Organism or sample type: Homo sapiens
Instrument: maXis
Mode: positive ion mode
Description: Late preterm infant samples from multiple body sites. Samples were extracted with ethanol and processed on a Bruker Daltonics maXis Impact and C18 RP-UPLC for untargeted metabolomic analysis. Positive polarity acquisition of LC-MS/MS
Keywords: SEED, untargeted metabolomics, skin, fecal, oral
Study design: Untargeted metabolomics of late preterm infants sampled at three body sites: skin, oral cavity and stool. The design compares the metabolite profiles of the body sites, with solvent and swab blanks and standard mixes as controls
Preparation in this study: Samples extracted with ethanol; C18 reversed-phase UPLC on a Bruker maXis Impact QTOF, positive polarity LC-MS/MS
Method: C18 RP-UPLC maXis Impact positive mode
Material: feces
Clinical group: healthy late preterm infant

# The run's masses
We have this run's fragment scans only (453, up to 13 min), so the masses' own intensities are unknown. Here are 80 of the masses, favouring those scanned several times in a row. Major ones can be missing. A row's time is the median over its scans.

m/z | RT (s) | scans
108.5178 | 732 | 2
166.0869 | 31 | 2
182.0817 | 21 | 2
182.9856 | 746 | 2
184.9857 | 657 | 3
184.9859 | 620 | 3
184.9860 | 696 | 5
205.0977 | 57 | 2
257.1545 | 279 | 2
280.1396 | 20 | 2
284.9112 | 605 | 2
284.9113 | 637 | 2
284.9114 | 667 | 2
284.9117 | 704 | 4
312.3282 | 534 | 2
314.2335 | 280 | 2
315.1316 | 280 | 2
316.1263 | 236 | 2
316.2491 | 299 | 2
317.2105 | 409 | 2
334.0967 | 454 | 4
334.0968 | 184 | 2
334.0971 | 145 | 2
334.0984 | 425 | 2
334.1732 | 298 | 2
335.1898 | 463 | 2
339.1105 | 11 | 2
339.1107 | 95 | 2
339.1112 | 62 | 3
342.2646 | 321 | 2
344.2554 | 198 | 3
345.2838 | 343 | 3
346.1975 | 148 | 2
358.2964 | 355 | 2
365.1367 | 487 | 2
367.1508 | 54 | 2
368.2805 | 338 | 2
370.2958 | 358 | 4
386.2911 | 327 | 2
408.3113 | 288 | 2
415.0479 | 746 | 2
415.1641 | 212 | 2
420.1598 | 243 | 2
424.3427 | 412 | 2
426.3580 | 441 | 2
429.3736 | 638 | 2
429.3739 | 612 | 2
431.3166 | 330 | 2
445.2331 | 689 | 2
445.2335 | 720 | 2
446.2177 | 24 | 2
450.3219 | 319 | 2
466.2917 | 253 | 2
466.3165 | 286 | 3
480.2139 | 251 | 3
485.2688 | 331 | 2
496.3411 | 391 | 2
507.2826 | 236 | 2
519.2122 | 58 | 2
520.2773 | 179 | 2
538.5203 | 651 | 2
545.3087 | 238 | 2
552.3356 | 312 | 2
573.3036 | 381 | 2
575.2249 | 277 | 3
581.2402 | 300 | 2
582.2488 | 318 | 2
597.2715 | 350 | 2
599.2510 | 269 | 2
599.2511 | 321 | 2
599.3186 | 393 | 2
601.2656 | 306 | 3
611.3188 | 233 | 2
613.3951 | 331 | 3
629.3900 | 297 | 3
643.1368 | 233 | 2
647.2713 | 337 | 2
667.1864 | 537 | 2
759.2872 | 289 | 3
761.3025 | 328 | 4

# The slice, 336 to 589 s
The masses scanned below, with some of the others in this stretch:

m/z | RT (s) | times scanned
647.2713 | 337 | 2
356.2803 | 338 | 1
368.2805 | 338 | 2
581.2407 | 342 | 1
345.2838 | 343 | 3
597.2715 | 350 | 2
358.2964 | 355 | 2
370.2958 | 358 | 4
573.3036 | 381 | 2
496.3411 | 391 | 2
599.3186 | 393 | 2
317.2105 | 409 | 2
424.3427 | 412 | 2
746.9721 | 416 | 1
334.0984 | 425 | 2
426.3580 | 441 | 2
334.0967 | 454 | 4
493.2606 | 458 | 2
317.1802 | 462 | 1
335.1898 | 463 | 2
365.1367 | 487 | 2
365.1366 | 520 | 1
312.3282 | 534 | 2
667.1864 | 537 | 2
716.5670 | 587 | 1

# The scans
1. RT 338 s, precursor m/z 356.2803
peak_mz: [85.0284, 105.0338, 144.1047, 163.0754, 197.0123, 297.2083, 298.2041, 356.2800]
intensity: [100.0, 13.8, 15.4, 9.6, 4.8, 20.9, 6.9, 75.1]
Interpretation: Ion formula C20H38NO4+; adduct and structure open.
Peak formulas, by exact mass: 85.0284 = C4H5O2+; 105.0338 = C7H5O+; 163.0754 = C10H11O2+; 356.2800 = C20H38NO4+ precursor

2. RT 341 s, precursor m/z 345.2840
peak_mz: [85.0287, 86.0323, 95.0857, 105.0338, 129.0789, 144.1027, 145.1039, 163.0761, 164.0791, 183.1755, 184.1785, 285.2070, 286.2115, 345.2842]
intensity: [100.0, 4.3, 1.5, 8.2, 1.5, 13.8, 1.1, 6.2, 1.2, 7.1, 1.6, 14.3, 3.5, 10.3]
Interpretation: Fragments with one fitting formula: 144.1027 C7H14NO2+, 85.0287 C4H5O2+.

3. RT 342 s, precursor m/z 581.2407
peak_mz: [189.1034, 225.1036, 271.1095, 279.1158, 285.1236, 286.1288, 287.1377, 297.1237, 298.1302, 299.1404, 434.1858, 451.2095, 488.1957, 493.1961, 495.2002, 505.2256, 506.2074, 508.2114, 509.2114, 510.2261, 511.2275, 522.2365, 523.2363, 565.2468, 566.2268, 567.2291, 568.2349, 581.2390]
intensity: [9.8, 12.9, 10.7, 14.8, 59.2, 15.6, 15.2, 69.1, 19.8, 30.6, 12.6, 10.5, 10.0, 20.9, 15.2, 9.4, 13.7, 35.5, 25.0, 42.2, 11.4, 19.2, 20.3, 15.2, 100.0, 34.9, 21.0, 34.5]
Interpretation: C33H33N4O6+; most likely C33H32N4O6 as [M+H]+. No structure assigned. Likely class: Tetrapyrroles and derivatives.
Peak formulas, by exact mass: 189.1034 = C11H13N2O+; 225.1036 = C14H13N2O+; 271.1095 = C15H15N2O3+; 279.1158 = C22H15+; 285.1236 = C16H17N2O3+; 287.1377 = C13H21NO6+•; 297.1237 = C17H17N2O3+; 298.1302 = C14H20NO6+; 299.1404 = C17H19N2O3+; 434.1858 = C28H24N3O2+ (C5H9NO4 lost); 451.2095 = C25H29N3O5+•; 488.1957 = C31H26N3O3+ (C2H7NO3 lost); 505.2256 = C31H29N4O3+ (C2H4O3 lost); 506.2074 = C31H28N3O4+ (C2H5NO2 lost); 508.2114 = C32H30NO5+ (CH3N3O lost); 510.2261 = C32H32NO5+ (CHN3O lost); 522.2365 = C32H32N3O4+ (CHNO2 lost); 523.2363 = C31H31N4O4+ (C2H2O2 lost); 568.2349 = C32H32N4O6+•; 581.2390 = C33H33N4O6+ precursor

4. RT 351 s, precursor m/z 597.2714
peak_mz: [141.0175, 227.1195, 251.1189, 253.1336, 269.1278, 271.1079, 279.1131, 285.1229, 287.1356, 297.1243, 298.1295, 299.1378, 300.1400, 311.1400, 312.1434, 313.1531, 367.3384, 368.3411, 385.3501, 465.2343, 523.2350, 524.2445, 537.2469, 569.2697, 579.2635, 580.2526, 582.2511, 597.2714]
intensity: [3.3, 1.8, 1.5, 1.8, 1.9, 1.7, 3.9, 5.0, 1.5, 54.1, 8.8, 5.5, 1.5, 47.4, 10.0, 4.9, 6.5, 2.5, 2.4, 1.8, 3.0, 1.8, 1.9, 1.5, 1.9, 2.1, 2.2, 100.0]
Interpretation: C34H37N4O6+; most likely C34H36N4O6 as [M+H]+. No structure assigned.
Peak formulas, by exact mass: 279.1131 = C17H15N2O2+; 285.1229 = C16H17N2O3+; 297.1243 = C17H17N2O3+; 299.1378 = C17H19N2O3+; 311.1400 = C18H19N2O3+; 523.2350 = C31H31N4O4+ (C3H6O2 lost); 597.2714 = C34H37N4O6+ precursor
Chance of each structure for C34H36N4O6 [M+H]+: C=CC1=C(C)C(C=c2[nH]c(=Cc3[nH]c(C=C4NC(=O)C(C)=C4C=C)c(C)c3CCC(=O)O)c(CCC(=O)OC)c2C)=NC1=O (in silico) 0.05; C=CC1=C(C)C(C=c2[nH]c(=Cc3[nH]c(C=C4NC(=O)C(C)=C4C=C)c(C)c3CCC(=O)OC)c(CCC(=O)O)c2C)=NC1=O (in silico) 0.05; other 0.90

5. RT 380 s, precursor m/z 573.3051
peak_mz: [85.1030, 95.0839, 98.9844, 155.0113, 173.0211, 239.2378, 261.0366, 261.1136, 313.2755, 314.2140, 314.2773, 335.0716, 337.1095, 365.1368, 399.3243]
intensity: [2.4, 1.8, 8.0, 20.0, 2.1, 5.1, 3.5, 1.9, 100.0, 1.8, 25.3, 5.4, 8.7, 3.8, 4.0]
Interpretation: Likely the lipid LPI 16:0 (C25H49O12P, [M+H]+).
Peak formulas, by exact mass: 98.9844 = H4O4P+; 155.0113 = C3H8O5P+; 239.2378 = C16H31O+; 313.2755 = C19H37O3+

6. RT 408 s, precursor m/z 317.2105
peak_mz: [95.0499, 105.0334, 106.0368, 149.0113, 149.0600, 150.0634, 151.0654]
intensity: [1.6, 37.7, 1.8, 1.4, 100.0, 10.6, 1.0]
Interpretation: Tentative composition C18H30NaO3+. This ion alone may not settle the call.
Peak formulas, by exact mass: 105.0334 = C7H5O+; 149.0600 = C9H9O2+

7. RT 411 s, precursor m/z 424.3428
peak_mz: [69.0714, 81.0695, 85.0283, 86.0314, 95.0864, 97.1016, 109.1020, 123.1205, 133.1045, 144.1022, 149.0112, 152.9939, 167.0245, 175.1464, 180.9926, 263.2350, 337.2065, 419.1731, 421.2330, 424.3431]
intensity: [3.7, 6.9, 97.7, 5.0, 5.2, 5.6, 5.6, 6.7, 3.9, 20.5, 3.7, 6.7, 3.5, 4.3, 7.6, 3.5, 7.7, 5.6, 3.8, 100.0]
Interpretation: Ion formula C25H46NO4+; adduct and structure open. Likely class: Fatty Acyls. A better scan would help confirm this.
Peak formulas, by exact mass: 81.0695 = C6H9+; 85.0283 = C4H5O2+; 95.0864 = C7H11+; 97.1016 = C7H13+; 109.1020 = C8H13+; 144.1022 = C7H14NO2+; 424.3431 = C25H46NO4+ precursor

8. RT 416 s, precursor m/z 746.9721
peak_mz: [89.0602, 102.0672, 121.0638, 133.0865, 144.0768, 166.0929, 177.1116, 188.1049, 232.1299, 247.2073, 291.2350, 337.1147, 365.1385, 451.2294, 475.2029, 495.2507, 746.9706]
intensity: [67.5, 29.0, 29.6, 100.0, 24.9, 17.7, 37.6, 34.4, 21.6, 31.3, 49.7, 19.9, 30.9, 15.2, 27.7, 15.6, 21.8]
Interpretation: Fragments with one fitting formula: 144.0768 C5H10N3O2+, 133.0865 C6H13O3+, 89.0602 C4H9O2+. Possible markers: 133.0865 (polyethylene glycol unit), 89.0602 (polyethylene glycol unit).

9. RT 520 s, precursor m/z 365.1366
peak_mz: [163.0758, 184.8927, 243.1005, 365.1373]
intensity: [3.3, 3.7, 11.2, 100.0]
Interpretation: Ion formula C20H22NaO5+; adduct and structure open.
Peak formulas, by exact mass: 163.0758 = C10H11O2+; 365.1373 = C20H22NaO5+ precursor

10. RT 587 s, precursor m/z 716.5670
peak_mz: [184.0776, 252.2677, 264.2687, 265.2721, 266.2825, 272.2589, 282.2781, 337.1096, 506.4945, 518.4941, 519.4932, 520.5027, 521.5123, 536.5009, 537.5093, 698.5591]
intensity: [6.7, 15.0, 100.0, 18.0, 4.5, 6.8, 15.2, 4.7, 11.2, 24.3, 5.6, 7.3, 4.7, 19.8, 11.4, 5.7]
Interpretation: [M+H]+ of HexCer 34:1;O3, C40H77NO9; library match, given at the level the spectrum supports. Sum composition; the individual chains are not resolved.
Peak formulas, by exact mass: 252.2677 = C17H34N+; 264.2687 = C18H34N+; 272.2589 = C16H34NO2+; 282.2781 = C18H36NO+; 506.4945 = C33H64NO2+; 698.5591 = C40H76NO8+ (H2O lost)

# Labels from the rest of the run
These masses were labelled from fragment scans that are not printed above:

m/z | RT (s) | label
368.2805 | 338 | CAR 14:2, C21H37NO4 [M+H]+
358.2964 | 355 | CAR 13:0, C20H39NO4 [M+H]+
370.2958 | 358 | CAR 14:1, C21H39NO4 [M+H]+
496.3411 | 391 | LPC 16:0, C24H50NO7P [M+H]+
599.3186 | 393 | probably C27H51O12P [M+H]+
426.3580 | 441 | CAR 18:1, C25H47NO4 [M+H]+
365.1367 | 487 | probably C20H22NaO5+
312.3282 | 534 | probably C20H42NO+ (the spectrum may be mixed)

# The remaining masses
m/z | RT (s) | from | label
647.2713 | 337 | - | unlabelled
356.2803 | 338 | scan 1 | C20H38NO4+
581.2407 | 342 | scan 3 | probably C33H32N4O6 [M+H]+
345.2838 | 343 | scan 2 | unlabelled
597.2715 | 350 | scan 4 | probably C34H36N4O6 [M+H]+
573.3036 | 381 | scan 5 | likely LPI 16:0, C25H49O12P [M+H]+
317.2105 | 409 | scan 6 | tentatively C18H30NaO3+
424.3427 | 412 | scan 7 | probably C25H46NO4+
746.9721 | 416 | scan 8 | unlabelled
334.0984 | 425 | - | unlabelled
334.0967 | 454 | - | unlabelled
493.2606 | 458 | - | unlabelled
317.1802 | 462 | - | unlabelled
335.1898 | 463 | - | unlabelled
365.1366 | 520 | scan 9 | C20H22NaO5+
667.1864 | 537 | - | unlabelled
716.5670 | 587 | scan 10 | putatively HexCer 34:1;O3, C40H77NO9 [M+H]+